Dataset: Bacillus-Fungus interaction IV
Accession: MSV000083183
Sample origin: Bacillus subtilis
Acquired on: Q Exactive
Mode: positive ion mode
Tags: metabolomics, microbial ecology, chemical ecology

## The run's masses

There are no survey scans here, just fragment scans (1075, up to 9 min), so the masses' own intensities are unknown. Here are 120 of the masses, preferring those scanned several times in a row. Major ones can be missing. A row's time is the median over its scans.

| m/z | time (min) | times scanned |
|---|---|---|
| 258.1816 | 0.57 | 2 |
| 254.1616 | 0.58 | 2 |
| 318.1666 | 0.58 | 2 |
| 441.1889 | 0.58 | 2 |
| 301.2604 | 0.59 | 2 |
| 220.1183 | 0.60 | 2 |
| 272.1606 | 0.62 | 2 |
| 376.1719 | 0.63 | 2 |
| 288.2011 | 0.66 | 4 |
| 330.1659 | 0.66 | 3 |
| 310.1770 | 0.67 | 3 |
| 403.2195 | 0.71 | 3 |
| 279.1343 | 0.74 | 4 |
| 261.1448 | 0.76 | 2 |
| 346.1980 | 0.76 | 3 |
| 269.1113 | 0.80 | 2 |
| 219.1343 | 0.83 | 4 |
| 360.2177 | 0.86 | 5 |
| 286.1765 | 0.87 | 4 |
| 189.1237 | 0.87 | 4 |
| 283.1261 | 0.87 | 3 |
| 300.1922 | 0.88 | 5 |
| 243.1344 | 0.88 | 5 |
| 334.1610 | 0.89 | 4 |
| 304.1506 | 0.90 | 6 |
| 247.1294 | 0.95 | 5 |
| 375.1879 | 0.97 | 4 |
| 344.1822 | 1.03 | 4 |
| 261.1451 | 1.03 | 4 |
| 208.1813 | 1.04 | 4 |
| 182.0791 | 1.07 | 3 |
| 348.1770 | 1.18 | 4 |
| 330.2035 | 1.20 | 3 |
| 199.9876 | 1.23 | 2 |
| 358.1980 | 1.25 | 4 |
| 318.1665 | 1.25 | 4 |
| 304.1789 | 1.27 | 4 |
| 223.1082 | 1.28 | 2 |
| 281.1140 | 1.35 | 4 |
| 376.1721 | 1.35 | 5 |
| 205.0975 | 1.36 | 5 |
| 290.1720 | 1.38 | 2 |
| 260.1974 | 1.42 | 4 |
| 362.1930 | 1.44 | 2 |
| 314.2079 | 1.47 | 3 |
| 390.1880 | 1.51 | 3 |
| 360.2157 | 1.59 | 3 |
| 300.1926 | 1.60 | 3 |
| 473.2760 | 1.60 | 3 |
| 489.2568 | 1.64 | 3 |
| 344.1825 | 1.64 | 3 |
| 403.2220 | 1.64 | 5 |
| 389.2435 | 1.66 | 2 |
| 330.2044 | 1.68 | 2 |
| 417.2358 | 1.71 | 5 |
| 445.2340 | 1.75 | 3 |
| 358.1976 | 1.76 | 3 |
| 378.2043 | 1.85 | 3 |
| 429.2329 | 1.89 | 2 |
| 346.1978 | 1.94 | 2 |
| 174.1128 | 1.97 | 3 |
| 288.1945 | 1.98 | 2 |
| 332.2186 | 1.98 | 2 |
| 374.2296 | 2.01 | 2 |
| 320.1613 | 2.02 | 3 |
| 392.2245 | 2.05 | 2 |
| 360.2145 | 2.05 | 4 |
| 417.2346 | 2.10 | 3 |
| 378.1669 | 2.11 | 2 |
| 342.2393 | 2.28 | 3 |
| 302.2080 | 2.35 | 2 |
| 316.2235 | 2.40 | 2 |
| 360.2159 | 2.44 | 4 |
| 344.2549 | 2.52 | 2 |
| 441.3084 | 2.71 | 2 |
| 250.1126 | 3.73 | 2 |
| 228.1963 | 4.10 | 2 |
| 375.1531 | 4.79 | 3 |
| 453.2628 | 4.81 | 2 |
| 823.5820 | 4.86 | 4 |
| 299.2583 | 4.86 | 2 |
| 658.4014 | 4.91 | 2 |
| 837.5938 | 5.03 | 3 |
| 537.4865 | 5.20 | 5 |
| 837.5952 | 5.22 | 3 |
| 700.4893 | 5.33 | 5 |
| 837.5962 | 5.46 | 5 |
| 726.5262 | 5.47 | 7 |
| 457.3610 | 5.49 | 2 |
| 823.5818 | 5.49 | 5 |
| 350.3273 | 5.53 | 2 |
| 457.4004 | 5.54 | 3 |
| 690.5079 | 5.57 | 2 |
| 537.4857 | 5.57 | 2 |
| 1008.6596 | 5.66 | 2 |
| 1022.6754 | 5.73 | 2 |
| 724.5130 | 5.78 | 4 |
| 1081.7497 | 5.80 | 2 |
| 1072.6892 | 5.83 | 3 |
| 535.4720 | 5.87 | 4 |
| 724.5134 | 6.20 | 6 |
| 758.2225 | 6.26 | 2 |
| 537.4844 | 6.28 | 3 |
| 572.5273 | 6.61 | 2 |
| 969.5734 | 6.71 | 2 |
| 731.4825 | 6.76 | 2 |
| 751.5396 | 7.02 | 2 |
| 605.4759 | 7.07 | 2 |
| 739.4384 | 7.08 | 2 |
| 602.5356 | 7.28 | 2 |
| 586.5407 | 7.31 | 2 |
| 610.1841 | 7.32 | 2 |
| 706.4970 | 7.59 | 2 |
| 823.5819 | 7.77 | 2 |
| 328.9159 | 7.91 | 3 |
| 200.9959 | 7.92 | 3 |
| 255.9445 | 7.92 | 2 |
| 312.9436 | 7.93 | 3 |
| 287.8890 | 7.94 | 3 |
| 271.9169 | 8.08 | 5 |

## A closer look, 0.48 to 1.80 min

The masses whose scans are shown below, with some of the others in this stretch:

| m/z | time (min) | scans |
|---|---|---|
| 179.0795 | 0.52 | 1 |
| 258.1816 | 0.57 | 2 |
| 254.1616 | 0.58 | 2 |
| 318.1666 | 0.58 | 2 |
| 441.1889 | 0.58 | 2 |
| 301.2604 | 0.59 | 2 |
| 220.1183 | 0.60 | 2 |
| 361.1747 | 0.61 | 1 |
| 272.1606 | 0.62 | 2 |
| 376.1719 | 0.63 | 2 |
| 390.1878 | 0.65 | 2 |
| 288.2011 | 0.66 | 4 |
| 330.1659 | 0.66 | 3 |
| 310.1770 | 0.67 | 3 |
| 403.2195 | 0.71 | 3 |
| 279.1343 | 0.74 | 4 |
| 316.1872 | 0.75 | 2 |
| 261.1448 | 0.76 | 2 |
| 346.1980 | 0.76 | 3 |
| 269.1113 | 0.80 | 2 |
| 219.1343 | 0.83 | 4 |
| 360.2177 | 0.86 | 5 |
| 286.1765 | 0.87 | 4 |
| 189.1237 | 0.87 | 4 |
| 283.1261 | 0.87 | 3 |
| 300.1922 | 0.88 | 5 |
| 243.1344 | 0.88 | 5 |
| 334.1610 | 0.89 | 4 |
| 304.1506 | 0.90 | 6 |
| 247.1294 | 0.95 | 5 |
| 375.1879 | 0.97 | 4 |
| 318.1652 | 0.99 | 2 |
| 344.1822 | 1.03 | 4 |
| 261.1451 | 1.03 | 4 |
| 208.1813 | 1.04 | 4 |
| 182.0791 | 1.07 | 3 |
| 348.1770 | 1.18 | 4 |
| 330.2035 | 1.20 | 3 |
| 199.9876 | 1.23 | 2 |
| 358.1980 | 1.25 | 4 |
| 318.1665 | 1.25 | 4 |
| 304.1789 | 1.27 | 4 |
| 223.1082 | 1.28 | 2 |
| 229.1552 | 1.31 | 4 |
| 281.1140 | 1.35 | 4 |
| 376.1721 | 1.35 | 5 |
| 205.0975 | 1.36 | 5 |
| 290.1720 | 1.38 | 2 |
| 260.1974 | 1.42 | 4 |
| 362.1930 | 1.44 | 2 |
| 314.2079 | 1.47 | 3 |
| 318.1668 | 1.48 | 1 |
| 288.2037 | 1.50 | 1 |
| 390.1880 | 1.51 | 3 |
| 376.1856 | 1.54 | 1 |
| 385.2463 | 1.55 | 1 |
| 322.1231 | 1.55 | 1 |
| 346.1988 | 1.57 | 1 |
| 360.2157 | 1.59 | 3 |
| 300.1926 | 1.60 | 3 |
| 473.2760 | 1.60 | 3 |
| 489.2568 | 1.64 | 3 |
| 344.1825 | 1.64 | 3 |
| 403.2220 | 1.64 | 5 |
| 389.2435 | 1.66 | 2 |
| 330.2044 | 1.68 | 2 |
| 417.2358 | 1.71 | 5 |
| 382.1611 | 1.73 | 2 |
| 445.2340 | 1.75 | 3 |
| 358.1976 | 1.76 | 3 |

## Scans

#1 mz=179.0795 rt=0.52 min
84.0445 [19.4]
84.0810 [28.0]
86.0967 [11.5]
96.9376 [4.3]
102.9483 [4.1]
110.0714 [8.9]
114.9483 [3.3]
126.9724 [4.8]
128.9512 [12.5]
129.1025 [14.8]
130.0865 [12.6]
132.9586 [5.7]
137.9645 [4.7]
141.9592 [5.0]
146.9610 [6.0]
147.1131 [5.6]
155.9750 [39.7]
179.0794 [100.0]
Best ion formula, uncertain: C7H12N2NaO2+. Another ion of the same compound would help confirm this.

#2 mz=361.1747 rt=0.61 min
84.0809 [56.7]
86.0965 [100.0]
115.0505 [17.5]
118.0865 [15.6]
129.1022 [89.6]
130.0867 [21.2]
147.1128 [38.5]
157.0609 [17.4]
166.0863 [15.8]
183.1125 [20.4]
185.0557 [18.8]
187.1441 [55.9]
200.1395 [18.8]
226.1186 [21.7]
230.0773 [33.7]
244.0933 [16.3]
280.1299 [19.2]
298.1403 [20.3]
Small ions: 157.0609 C6H9N2O3+, 147.1128 C6H15N2O2+, 130.0867 C6H12NO2+, 129.1022 C6H13N2O+, 118.0865 C5H12NO2+, 115.0505 C4H7N2O2+, 86.0965 C5H12N+, 84.0809 C5H10N+. No confident formula. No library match.

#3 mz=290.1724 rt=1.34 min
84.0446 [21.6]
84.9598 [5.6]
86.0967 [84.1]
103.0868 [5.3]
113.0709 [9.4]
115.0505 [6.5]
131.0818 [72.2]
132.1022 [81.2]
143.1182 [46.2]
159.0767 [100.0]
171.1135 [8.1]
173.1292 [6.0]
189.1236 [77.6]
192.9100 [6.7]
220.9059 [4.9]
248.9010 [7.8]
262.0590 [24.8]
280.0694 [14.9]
Likely formula C12H23N3O5 ([M+H]+, ion C12H24N3O5+). Likely class: Carboxylic acids and derivatives.
Candidates for C12H23N3O5 [M+H]+, with the chance of each: Thr-Gly-Leu, CC(C)CC(NC(=O)CNC(=O)C(N)C(C)O)C(=O)O, p=0.06; Thr-Gly-Ile, CCC(C)C(NC(=O)CNC(=O)C(N)C(C)O)C(=O)O, p=0.04; not listed, p=0.90
Peak assignments: 84.0446 C4H6NO+; 86.0967 C5H12N+; 103.0868 C4H11N2O+; 113.0709 C5H9N2O+; 115.0505 C4H7N2O2+; 131.0818 C5H11N2O2+; 132.1022 C6H14NO2+; 143.1182 C7H15N2O+; 159.0767 C6H11N2O3+; 171.1135 C8H15N2O2+; 173.1292 C8H17N2O2+; 189.1236 C8H17N2O3+

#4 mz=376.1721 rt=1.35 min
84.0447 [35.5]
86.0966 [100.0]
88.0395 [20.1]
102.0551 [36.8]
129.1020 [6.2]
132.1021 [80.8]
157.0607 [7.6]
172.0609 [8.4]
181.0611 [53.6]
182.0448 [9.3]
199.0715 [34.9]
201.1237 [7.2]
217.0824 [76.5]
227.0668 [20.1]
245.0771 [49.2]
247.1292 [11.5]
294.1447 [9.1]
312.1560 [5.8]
Likely formula C15H25N3O8 ([M+H]+, ion C15H26N3O8+). Likely class: Polypeptides.
Candidates for C15H25N3O8 [M+H]+, with the chance of each: Asp-Glu-Leu, CC(C)CC(NC(=O)C(CCC(=O)O)NC(=O)C(N)CC(=O)O)C(=O)O, p=0.10; Asp-Glu-Ile, CCC(C)C(NC(=O)C(CCC(=O)O)NC(=O)C(N)CC(=O)O)C(=O)O, p=0.07; Glu-Asp-Ile, CCC(C)C(NC(=O)C(CC(=O)O)NC(=O)C(N)CCC(=O)O)C(=O)O, p=0.04; not listed, p=0.79
Peak assignments: 84.0447 C4H6NO+; 86.0966 C5H12N+; 88.0395 C3H6NO2+; 102.0551 C4H8NO2+; 129.1020 C6H13N2O+; 132.1021 C6H14NO2+; 157.0607 C6H9N2O3+; 172.0609 C7H10NO4+; 181.0611 C8H9N2O3+; 182.0448 C8H8NO4+; 199.0715 C8H11N2O4+; 201.1237 C9H17N2O3+; 217.0824 C8H13N2O5+; 227.0668 C9H11N2O5+; 245.0771 C9H13N2O6+; 247.1292 C10H19N2O5+; 294.1447 C14H20N3O4+; 312.1560 C14H22N3O5+ (CH2O2 + H2O lost)

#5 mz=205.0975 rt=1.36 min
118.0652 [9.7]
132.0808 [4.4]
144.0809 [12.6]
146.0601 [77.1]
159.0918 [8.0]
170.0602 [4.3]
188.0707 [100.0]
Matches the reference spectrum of Tryptophan. Formula C11H12N2O2, ion [M+H]+, structure NC(Cc1c[nH]c2ccccc12)C(=O)O. Could also be O=C(O)CNCc1c[nH]c2ccccc12.
Peak assignments: 118.0652 C8H8N+ (C3H5NO2 lost); 132.0808 C9H10N+ (C2H3NO2 lost); 144.0809 C10H10N+ (CH3NO2 lost); 146.0601 C9H8NO+ (C2H5NO lost); 159.0918 C10H11N2+ (CH2O2 lost); 170.0602 C11H8NO+ (H2O + NH3 lost); 188.0707 C11H10NO2+ (NH3 lost)

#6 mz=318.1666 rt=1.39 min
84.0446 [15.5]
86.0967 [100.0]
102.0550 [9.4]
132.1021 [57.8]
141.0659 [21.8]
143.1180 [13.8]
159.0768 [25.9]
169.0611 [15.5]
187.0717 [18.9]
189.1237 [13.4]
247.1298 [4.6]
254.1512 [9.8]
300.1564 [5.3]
Likely formula C13H23N3O6 ([M+H]+, ion C13H24N3O6+). Likely class: Carboxylic acids and derivatives.
Candidates for C13H23N3O6 [M+H]+, with the chance of each: Glu-Gly-Leu, CC(C)CC(NC(=O)CNC(=O)C(N)CCC(=O)O)C(=O)O, p=0.16; Glu-Gly-Ile, CCC(C)C(NC(=O)CNC(=O)C(N)CCC(=O)O)C(=O)O, p=0.08; not listed, p=0.76
Peak assignments: 84.0446 C4H6NO+; 86.0967 C5H12N+; 102.0550 C4H8NO2+; 132.1021 C6H14NO2+; 141.0659 C6H9N2O2+; 143.1180 C7H15N2O+; 159.0768 C6H11N2O3+; 169.0611 C7H9N2O3+; 187.0717 C7H11N2O4+; 189.1237 C8H17N2O3+; 247.1298 C10H19N2O5+ (C3H5NO lost); 254.1512 C12H20N3O3+ (CH2O2 + H2O lost); 300.1564 C13H22N3O5+ (H2O lost)

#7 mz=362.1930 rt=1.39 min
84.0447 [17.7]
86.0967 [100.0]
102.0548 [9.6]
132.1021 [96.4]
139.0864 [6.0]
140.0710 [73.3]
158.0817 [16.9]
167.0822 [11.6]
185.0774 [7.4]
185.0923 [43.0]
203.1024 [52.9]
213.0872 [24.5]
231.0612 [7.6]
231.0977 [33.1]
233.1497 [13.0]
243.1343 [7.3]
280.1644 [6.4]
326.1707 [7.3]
Likely formula C15H27N3O7 ([M+H]+, ion C15H28N3O7+).
Candidates for C15H27N3O7 [M+H]+, with the chance of each: Glu-Thr-Leu, CC(C)CC(NC(=O)C(NC(=O)C(N)CCC(=O)O)C(C)O)C(=O)O, p=0.07; Glu-Thr-Ile, CCC(C)C(NC(=O)C(NC(=O)C(N)CCC(=O)O)C(C)O)C(=O)O, p=0.04; not listed, p=0.89
Peak assignments: 84.0447 C4H6NO+; 86.0967 C5H12N+; 102.0548 C4H8NO2+; 132.1021 C6H14NO2+; 139.0864 C7H11N2O+; 140.0710 C7H10NO2+; 158.0817 C7H12NO3+; 167.0822 C8H11N2O2+; 185.0774 C4H13N2O6+; 185.0923 C8H13N2O3+; 203.1024 C8H15N2O4+; 213.0872 C9H13N2O4+; 231.0612 C8H11N2O6+; 231.0977 C9H15N2O5+; 233.1497 C10H21N2O4+; 243.1343 C11H19N2O4+; 326.1707 C15H24N3O5+ (2 H2O lost)

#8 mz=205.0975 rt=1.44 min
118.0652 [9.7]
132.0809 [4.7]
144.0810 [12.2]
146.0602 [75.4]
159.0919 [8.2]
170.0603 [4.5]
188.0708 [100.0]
Tryptophan, C11H12N2O2, [M+H]+, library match (level 2). SMILES NC(Cc1c[nH]c2ccccc12)C(=O)O Ambiguous: O=C(O)CNCc1c[nH]c2ccccc12 fits too.
Peak assignments: 118.0652 C8H8N+ (C3H5NO2 lost); 132.0809 C9H10N+ (C2H3NO2 lost); 144.0810 C10H10N+ (CH3NO2 lost); 146.0602 C9H8NO+ (C2H5NO lost); 159.0919 C10H11N2+ (CH2O2 lost); 170.0603 C11H8NO+ (H2O + NH3 lost); 188.0708 C11H10NO2+ (NH3 lost)

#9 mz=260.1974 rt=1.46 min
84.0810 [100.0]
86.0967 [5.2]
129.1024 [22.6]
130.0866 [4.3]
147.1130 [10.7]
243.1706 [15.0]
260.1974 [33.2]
[M+H]+, C12H25N3O3, CC(C)CC(NC(=O)C(N)CCCCN)C(=O)O, H-Lys-Leu-OH [level 2] Alternative with the same formula: Lysyl-Isoleucine (CCC(C)C(NC(=O)C(N)CCCCN)C(=O)O). Belongs to Organic acids and derivatives / Carboxylic acids and derivatives.
Peak assignments: 84.0810 C5H10N+; 86.0967 C5H12N+; 129.1024 C6H13N2O+; 130.0866 C6H12NO2+; 147.1130 C6H15N2O2+; 243.1706 C12H23N2O3+ (NH3 lost); 260.1974 precursor

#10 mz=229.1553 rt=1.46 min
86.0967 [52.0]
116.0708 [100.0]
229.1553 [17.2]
Composition C11H21N2O3+; not identified further. Likely class: Carboxylic acids and derivatives.
Peak assignments: 86.0967 C5H12N+; 116.0708 C5H10NO2+; 229.1553 precursor

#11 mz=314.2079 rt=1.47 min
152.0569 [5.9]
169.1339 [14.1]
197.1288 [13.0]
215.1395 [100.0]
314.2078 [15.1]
[M+H]+ of C15H27N3O4; probably Val-Pro-Val, CC(C)C(N)C(=O)N1CCCC1C(=O)NC(C(=O)O)C(C)C or a near isomer.
Peak assignments: 169.1339 C9H17N2O+; 197.1288 C10H17N2O2+; 215.1395 C10H19N2O3+ (C5H9NO lost); 314.2078 precursor

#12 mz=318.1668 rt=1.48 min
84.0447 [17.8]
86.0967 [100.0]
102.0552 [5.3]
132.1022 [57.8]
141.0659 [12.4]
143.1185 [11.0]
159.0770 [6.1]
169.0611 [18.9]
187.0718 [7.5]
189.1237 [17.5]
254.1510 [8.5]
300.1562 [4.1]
Likely formula C13H23N3O6 ([M+H]+, ion C13H24N3O6+). Likely class: Carboxylic acids and derivatives.
Candidates for C13H23N3O6 [M+H]+, with the chance of each: Glu-Gly-Leu, CC(C)CC(NC(=O)CNC(=O)C(N)CCC(=O)O)C(=O)O, p=0.16; Glu-Gly-Ile, CCC(C)C(NC(=O)CNC(=O)C(N)CCC(=O)O)C(=O)O, p=0.08; not listed, p=0.76
Peak assignments: 84.0447 C4H6NO+; 86.0967 C5H12N+; 102.0552 C4H8NO2+; 132.1022 C6H14NO2+; 141.0659 C6H9N2O2+; 143.1185 C7H15N2O+; 159.0770 C6H11N2O3+; 169.0611 C7H9N2O3+; 187.0718 C7H11N2O4+; 189.1237 C8H17N2O3+; 254.1510 C12H20N3O3+ (CH2O2 + H2O lost); 300.1562 C13H22N3O5+ (H2O lost)

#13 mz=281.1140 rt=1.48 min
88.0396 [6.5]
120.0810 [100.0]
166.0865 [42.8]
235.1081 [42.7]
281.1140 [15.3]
C13H16N2O5, seen as [M+H]+. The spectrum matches Asp-Phe, C(=O)(O)C(Cc1ccccc1)NC(=O)C(N)CC(=O)O (MSI level 2). Isomers are not excluded. Compound class: Carboxylic acids and derivatives.
Peak assignments: 88.0396 C3H6NO2+; 120.0810 C8H10N+ phenylalanine immonium; 166.0865 C9H12NO2+ (piece *NC(Cc1ccccc1)C(=O)O); 235.1081 C12H15N2O3+ (CH2O2 lost); 281.1140 precursor

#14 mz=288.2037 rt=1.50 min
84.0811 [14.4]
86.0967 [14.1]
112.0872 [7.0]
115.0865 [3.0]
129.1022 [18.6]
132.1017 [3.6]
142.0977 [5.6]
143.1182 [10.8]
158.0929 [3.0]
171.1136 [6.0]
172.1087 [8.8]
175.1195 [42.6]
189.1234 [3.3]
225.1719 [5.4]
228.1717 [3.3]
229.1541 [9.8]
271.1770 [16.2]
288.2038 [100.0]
Tentatively isoleucylarginine, CCC(C)C(N)C(=O)NC(CCCN=C(N)N)C(=O)O or a related isomer (C12H25N5O3, [M+H]+). Likely class: Carboxylic acids and derivatives.
Peak assignments: 84.0811 C5H10N+; 86.0967 C5H12N+; 112.0872 C5H10N3+; 115.0865 C5H11N2O+; 129.1022 C6H13N2O+; 132.1017 C6H14NO2+; 142.0977 C6H12N3O+; 143.1182 C7H15N2O+; 158.0929 C6H12N3O2+; 171.1136 C8H15N2O2+; 172.1087 C7H14N3O2+; 175.1195 C6H15N4O2+; 189.1234 C8H17N2O3+ (C4H9N3 lost); 225.1719 C11H21N4O+ (CH5NO2 lost); 228.1717 C11H22N3O2+ (CH4N2O lost); 271.1770 C12H23N4O3+ (NH3 lost); 288.2038 precursor

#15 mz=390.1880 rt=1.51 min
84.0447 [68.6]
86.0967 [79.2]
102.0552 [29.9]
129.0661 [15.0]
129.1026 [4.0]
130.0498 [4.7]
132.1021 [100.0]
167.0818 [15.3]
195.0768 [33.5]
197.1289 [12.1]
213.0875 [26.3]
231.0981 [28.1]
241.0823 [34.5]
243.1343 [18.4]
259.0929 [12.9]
Tentatively Glu-Glu-Leu, CC(C)CC(NC(=O)C(CCC(=O)O)NC(=O)C(N)CCC(=O)O)C(=O)O or a related isomer (C16H27N3O8, [M+H]+). Likely class: Polypeptides.
Candidates for C16H27N3O8 [M+H]+, with the chance of each: Glu-Glu-Leu, CC(C)CC(NC(=O)C(CCC(=O)O)NC(=O)C(N)CCC(=O)O)C(=O)O, p=0.34; Glu-Glu-Ile, CCC(C)C(NC(=O)C(CCC(=O)O)NC(=O)C(N)CCC(=O)O)C(=O)O, p=0.10; not listed, p=0.56
Peak assignments: 84.0447 C4H6NO+; 86.0967 C5H12N+; 102.0552 C4H8NO2+; 129.0661 C5H9N2O2+; 129.1026 C6H13N2O+; 130.0498 C5H8NO3+; 132.1021 C6H14NO2+; 167.0818 C8H11N2O2+; 195.0768 C9H11N2O3+; 197.1289 C10H17N2O2+; 213.0875 C9H13N2O4+; 231.0981 C9H15N2O5+; 241.0823 C10H13N2O5+; 243.1343 C11H19N2O4+; 259.0929 C10H15N2O6+

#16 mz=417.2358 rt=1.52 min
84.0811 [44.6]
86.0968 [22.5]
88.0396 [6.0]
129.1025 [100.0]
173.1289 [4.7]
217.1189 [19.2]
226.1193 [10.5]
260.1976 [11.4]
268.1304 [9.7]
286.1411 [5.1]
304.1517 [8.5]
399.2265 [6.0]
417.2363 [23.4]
Likely formula C18H32N4O7 ([M+H]+, ion C18H33N4O7+). Likely class: Polypeptides.
Peak assignments: 84.0811 C5H10N+; 86.0968 C5H12N+; 88.0396 C3H6NO2+; 129.1025 C6H13N2O+; 173.1289 C8H17N2O2+; 217.1189 C9H17N2O4+; 226.1193 C10H16N3O3+; 260.1976 C12H26N3O3+; 268.1304 C12H18N3O4+; 304.1517 C12H22N3O6+; 417.2363 precursor

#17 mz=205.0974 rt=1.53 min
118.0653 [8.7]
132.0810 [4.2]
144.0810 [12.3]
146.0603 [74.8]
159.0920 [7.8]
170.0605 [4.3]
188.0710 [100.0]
[M+H]+, C11H12N2O2, NC(Cc1c[nH]c2ccccc12)C(=O)O, Tryptophan [level 2] The isomer O=C(O)CNCc1c[nH]c2ccccc12 fits about as well. Class: Organoheterocyclic compounds > Indoles and derivatives.
Peak assignments: 118.0653 C8H8N+ (C3H5NO2 lost); 132.0810 C9H10N+ (C2H3NO2 lost); 144.0810 C10H10N+ (CH3NO2 lost); 146.0603 C9H8NO+ (C2H5NO lost); 159.0920 C10H11N2+ (CH2O2 lost); 170.0605 C11H8NO+ (H2O + NH3 lost); 188.0710 C11H10NO2+ (NH3 lost)

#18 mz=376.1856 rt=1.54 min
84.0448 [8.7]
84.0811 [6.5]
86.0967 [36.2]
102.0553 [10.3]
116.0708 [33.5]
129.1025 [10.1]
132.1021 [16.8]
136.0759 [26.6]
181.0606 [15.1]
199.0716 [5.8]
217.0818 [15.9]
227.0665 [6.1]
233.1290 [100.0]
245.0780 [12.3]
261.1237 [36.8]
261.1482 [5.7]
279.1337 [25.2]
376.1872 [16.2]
Best ion formula, uncertain: C19H26N3O5+. A better scan would help confirm this.
Candidates for C19H25N3O5 [M+H]+, with the chance of each: Pro-Tyr-Pro, O=C(NC(Cc1ccc(O)cc1)C(=O)N1CCCC1C(=O)O)C1CCCN1, p=0.45; not listed, p=0.55
Peak assignments: 84.0448 C4H6NO+; 84.0811 C5H10N+; 86.0967 C5H12N+; 102.0553 C4H8NO2+; 116.0708 C5H10NO2+; 129.1025 C6H13N2O+; 132.1021 C6H14NO2+; 136.0759 C8H10NO+; 181.0606 C8H9N2O3+; 199.0716 C8H11N2O4+; 217.0818 C8H13N2O5+; 227.0665 C9H11N2O5+; 233.1290 C13H17N2O2+; 261.1237 C14H17N2O3+; 261.1482 C16H21O3+; 279.1337 C14H19N2O4+ (C5H7NO lost); 376.1872 precursor

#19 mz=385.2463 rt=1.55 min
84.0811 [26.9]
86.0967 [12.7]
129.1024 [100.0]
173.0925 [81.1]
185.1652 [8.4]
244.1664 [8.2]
Likely formula C18H32N4O5 ([M+H]+, ion C18H33N4O5+). A better scan would help confirm this.
Candidates for C18H32N4O5 [M+H]+, with the chance of each: CC(C)CC(NC(=O)C(N)C(C)C)C(=O)N1CCCC1C(=O)NCC(=O)O, p=0.22; CCC(C)C(NC(=O)C(N)C(C)C)C(=O)N1CCCC1C(=O)NCC(=O)O (in silico), p=0.06; not listed, p=0.72
Peak assignments: 84.0811 C5H10N+; 86.0967 C5H12N+; 129.1024 C6H13N2O+; 173.0925 C7H13N2O3+; 185.1652 C10H21N2O+; 244.1664 C11H22N3O3+

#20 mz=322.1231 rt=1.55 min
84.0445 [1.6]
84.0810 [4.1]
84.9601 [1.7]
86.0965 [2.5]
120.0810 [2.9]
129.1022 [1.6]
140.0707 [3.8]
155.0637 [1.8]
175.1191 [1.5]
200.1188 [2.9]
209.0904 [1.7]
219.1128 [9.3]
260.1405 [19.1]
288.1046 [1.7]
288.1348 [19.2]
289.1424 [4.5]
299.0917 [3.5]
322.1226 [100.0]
Neutral losses: H2S to 288.1348. Small ions: 140.0707 C7H10NO2+, 129.1022 C6H13N2O+, 120.0810 C8H10N+, 86.0965 C5H12N+, 84.0810 C5H10N+, 84.0445 C4H6NO+. Formula candidates: C15H20N3O3S+ 0.11. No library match.

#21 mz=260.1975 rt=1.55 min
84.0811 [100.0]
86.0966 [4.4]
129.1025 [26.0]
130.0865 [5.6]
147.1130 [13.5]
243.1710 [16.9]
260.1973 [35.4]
Putatively H-Lys-Leu-OH (C12H25N3O3, [M+H]+): C(CN)CCC(N)C(=O)NC(CC(C)C)C(=O)O The spectrum does not separate it from Lysyl-Isoleucine (CCC(C)C(NC(=O)C(N)CCCCN)C(=O)O).
Peak assignments: 84.0811 C5H10N+; 86.0966 C5H12N+; 129.1025 C6H13N2O+; 130.0865 C6H12NO2+; 147.1130 C6H15N2O2+; 243.1710 C12H23N2O3+ (NH3 lost); 260.1973 precursor

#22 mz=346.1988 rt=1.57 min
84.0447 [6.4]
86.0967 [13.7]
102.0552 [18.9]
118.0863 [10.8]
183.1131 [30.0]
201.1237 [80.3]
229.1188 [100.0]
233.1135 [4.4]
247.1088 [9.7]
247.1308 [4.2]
Likely formula C15H27N3O6 ([M+H]+, ion C15H28N3O6+).
Candidates for C15H27N3O6 [M+H]+, with the chance of each: Val-Glu-Val, CC(C)C(N)C(=O)NC(CCC(=O)O)C(=O)NC(C(=O)O)C(C)C, p=0.10; Glu-Val-Val, CC(C)C(NC(=O)C(NC(=O)C(N)CCC(=O)O)C(C)C)C(=O)O, p=0.04; not listed, p=0.86
Peak assignments: 84.0447 C4H6NO+; 86.0967 C5H12N+; 102.0552 C4H8NO2+; 118.0863 C5H12NO2+; 183.1131 C9H15N2O2+; 201.1237 C9H17N2O3+; 229.1188 C10H17N2O4+; 233.1135 C9H17N2O5+; 247.1088 C13H15N2O3+

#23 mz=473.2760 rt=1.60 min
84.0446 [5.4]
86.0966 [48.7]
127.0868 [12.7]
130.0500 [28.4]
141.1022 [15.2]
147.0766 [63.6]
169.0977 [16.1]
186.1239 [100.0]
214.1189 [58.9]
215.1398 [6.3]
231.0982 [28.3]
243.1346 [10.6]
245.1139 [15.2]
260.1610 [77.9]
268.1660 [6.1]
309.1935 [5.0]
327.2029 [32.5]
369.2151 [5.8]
Small ions: 169.0977 C8H13N2O2+, 147.0766 C5H11N2O3+, 141.1022 C7H13N2O+, 130.0500 C5H8NO3+, 127.0868 C6H11N2O+, 86.0966 C5H12N+, 84.0446 C4H6NO+. Formula candidates: C25H37N4O5+ 0.13. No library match.

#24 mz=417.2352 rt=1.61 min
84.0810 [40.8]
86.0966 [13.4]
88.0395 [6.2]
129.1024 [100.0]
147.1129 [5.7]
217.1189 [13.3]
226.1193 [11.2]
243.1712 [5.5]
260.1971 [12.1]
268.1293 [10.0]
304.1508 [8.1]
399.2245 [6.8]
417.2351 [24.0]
Likely formula C18H32N4O7 ([M+H]+, ion C18H33N4O7+). Likely class: Polypeptides.
Peak assignments: 84.0810 C5H10N+; 86.0966 C5H12N+; 88.0395 C3H6NO2+; 129.1024 C6H13N2O+; 147.1129 C6H15N2O2+; 217.1189 C9H17N2O4+; 226.1193 C10H16N3O3+; 243.1712 C12H23N2O3+; 260.1971 C12H26N3O3+; 268.1293 C12H18N3O4+; 304.1508 C12H22N3O6+; 399.2245 C18H31N4O6+ (H2O lost); 417.2351 precursor

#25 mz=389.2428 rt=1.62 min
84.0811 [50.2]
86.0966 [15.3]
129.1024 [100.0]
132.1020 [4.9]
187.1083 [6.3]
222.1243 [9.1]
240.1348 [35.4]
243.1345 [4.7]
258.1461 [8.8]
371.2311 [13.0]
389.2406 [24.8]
Best ion formula, uncertain: C22H33N2O4+. A better scan would help confirm this.
Peak assignments: 84.0811 C5H10N+; 86.0966 C5H12N+; 129.1024 C6H13N2O+; 132.1020 C6H14NO2+; 187.1083 C8H15N2O3+; 243.1345 C11H19N2O4+; 389.2406 precursor

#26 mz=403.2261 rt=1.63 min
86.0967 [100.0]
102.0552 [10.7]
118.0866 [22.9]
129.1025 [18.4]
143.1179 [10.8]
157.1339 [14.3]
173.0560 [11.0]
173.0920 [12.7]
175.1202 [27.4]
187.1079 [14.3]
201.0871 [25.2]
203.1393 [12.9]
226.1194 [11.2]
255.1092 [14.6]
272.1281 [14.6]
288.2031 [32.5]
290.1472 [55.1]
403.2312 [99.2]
Small ions: 173.0920 C7H13N2O3+, 173.0560 C6H9N2O4+, 157.1339 C8H17N2O+, 143.1179 C7H15N2O+, 129.1025 C6H13N2O+, 118.0866 C5H12NO2+, 102.0552 C4H8NO2+, 86.0967 C5H12N+. No confident formula. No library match.

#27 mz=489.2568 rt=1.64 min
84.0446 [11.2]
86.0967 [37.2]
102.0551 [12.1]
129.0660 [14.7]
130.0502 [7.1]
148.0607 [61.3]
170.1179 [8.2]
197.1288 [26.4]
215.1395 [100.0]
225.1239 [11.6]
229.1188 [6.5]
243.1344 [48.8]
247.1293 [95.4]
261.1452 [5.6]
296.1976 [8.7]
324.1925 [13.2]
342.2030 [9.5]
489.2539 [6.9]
Likely formula C21H36N4O9 ([M+H]+, ion C21H37N4O9+). Likely class: Polypeptides.
Peak assignments: 84.0446 C4H6NO+; 86.0967 C5H12N+; 102.0551 C4H8NO2+; 129.0660 C5H9N2O2+; 130.0502 C5H8NO3+; 148.0607 C5H10NO4+; 170.1179 C9H16NO2+; 197.1288 C10H17N2O2+; 215.1395 C10H19N2O3+; 225.1239 C11H17N2O3+; 229.1188 C10H17N2O4+; 243.1344 C11H19N2O4+; 247.1293 C10H19N2O5+; 261.1452 C11H21N2O5+; 296.1976 C15H26N3O3+; 324.1925 C16H26N3O4+; 342.2030 C16H28N3O5+; 489.2539 precursor

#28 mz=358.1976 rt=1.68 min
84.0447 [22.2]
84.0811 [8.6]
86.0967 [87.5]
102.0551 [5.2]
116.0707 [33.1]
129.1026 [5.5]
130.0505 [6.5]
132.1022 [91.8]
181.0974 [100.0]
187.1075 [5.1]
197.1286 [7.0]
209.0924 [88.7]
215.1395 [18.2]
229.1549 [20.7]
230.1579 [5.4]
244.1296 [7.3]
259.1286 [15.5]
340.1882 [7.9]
Likely formula C16H27N3O6 ([M+H]+, ion C16H28N3O6+). Likely class: Carboxylic acids and derivatives.
Peak assignments: 84.0447 C4H6NO+; 84.0811 C5H10N+; 86.0967 C5H12N+; 102.0551 C4H8NO2+; 116.0707 C5H10NO2+; 129.1026 C6H13N2O+; 130.0505 C5H8NO3+; 132.1022 C6H14NO2+; 181.0974 C9H13N2O2+; 187.1075 C8H15N2O3+; 197.1286 C10H17N2O2+; 209.0924 C10H13N2O3+; 215.1395 C10H19N2O3+; 229.1549 C11H21N2O3+; 244.1296 C10H18N3O4+; 259.1286 C11H19N2O5+ (C5H9NO lost); 340.1882 C16H26N3O5+ (H2O lost)

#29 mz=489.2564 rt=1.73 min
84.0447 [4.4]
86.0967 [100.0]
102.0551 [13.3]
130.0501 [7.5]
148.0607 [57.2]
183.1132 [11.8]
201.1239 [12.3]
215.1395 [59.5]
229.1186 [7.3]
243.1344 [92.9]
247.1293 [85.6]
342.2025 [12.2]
Likely formula C21H36N4O9 ([M+H]+, ion C21H37N4O9+).
Peak assignments: 84.0447 C4H6NO+; 86.0967 C5H12N+; 102.0551 C4H8NO2+; 130.0501 C5H8NO3+; 148.0607 C5H10NO4+; 183.1132 C9H15N2O2+; 201.1239 C9H17N2O3+; 215.1395 C10H19N2O3+; 229.1186 C10H17N2O4+; 243.1344 C11H19N2O4+; 247.1293 C10H19N2O5+; 342.2025 C16H28N3O5+

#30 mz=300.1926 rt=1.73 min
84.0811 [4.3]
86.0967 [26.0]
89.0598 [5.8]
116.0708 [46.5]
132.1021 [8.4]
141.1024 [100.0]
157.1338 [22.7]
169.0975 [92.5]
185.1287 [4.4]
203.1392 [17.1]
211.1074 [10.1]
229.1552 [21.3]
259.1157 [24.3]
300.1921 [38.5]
Likely formula C14H25N3O4 ([M+H]+, ion C14H26N3O4+). Likely class: Carboxylic acids and derivatives.
Peak assignments: 84.0811 C5H10N+; 86.0967 C5H12N+; 116.0708 C5H10NO2+; 132.1021 C6H14NO2+; 141.1024 C7H13N2O+; 157.1338 C8H17N2O+; 169.0975 C8H13N2O2+; 185.1287 C9H17N2O2+; 203.1392 C9H19N2O3+ (C5H7NO lost); 211.1074 C10H15N2O3+ (C4H11NO lost); 229.1552 C11H21N2O3+ (C3H5NO lost); 300.1921 precursor

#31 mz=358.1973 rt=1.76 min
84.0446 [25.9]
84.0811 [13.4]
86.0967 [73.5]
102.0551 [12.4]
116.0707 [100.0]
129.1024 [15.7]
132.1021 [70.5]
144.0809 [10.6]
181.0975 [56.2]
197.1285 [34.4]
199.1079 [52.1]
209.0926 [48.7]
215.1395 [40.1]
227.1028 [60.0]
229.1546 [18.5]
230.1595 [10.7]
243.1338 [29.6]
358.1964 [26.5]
Likely formula C16H27N3O6 ([M+H]+, ion C16H28N3O6+). Likely class: Carboxylic acids and derivatives.
Peak assignments: 84.0446 C4H6NO+; 84.0811 C5H10N+; 86.0967 C5H12N+; 102.0551 C4H8NO2+; 116.0707 C5H10NO2+; 129.1024 C6H13N2O+; 132.1021 C6H14NO2+; 144.0809 C10H10N+; 181.0975 C9H13N2O2+; 197.1285 C10H17N2O2+; 199.1079 C9H15N2O3+; 209.0926 C10H13N2O3+; 215.1395 C10H19N2O3+; 227.1028 C10H15N2O4+; 229.1546 C11H21N2O3+; 243.1338 C11H19N2O4+; 358.1964 precursor

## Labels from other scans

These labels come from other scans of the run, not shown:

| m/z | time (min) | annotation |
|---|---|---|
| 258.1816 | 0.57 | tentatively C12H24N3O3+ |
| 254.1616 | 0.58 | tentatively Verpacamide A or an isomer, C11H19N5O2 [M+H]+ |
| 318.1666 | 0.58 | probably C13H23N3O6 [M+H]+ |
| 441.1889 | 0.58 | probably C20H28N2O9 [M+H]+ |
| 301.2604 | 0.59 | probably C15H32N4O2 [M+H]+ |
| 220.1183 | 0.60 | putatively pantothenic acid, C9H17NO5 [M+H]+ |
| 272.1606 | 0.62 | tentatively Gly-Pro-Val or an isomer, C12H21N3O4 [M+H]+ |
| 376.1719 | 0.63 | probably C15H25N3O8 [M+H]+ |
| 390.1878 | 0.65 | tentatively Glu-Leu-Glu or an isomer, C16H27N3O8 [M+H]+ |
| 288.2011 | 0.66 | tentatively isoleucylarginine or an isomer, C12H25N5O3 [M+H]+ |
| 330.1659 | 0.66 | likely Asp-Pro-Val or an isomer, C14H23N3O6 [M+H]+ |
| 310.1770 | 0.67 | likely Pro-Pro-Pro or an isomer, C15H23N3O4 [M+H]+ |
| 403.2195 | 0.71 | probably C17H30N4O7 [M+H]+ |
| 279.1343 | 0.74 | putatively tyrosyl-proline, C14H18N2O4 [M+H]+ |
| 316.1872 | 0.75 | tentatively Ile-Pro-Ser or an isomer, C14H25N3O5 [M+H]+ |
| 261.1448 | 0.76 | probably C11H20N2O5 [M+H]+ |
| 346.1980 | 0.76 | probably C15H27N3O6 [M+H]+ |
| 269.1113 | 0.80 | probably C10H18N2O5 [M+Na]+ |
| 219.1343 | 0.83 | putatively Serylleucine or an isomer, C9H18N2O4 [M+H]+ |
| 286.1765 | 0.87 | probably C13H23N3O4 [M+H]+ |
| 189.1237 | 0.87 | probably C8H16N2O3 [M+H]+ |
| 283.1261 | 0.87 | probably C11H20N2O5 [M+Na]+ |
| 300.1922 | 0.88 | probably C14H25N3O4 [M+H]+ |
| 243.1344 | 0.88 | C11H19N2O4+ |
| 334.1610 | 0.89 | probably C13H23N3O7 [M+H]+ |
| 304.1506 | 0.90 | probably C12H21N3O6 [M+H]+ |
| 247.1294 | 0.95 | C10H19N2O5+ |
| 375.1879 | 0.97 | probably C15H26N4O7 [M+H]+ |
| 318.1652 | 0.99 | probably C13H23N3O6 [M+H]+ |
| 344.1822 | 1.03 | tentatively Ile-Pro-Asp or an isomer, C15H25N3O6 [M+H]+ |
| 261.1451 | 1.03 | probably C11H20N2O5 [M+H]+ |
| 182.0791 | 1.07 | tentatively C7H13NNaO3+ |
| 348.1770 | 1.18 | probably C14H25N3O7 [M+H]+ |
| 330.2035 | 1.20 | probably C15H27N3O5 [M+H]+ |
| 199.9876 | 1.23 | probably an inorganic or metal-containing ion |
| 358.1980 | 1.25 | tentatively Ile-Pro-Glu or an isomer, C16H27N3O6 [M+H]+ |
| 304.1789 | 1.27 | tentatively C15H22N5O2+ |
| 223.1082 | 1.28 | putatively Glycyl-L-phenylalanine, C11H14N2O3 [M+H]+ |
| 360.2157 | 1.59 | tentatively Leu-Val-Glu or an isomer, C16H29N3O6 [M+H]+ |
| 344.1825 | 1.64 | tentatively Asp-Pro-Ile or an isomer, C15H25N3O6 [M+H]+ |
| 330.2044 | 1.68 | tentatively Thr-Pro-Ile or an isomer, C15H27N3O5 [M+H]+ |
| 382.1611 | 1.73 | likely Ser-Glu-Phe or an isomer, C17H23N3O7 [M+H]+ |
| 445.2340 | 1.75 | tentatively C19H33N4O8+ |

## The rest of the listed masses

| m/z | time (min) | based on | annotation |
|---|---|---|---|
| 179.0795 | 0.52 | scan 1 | tentatively C7H12N2NaO2+ |
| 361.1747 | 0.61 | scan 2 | no label |
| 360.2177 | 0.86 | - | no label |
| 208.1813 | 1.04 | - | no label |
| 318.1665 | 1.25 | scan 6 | probably C13H23N3O6 [M+H]+ |
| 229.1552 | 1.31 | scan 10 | C11H21N2O3+ |
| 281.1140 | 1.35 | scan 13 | putatively Asp-Phe, C13H16N2O5 [M+H]+ |
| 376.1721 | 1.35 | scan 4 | probably C15H25N3O8 [M+H]+ |
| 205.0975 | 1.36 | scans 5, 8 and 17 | putatively Tryptophan or an isomer, C11H12N2O2 [M+H]+ |
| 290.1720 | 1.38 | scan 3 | probably C12H23N3O5 [M+H]+ |
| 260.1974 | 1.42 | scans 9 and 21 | putatively H-Lys-Leu-OH or an isomer, C12H25N3O3 [M+H]+ |
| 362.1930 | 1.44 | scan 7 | probably C15H27N3O7 [M+H]+ |
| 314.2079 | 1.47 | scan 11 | likely Val-Pro-Val or an isomer, C15H27N3O4 [M+H]+ |
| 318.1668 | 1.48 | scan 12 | probably C13H23N3O6 [M+H]+ |
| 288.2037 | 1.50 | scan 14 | tentatively isoleucylarginine or an isomer, C12H25N5O3 [M+H]+ |
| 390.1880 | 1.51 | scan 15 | tentatively Glu-Glu-Leu or an isomer, C16H27N3O8 [M+H]+ |
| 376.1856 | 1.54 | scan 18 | tentatively C19H26N3O5+ |
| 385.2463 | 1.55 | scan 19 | probably C18H32N4O5 [M+H]+ |
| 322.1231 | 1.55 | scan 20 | no label |
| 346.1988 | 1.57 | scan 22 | probably C15H27N3O6 [M+H]+ |
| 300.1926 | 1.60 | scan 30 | probably C14H25N3O4 [M+H]+ |
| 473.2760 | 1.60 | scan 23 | no label |
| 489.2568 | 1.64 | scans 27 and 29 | probably C21H36N4O9 [M+H]+ |
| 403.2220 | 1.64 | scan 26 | no label |
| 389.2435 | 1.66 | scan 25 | tentatively C22H33N2O4+ |
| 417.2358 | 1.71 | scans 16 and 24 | probably C18H32N4O7 [M+H]+ |
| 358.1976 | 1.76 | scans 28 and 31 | probably C16H27N3O6 [M+H]+ |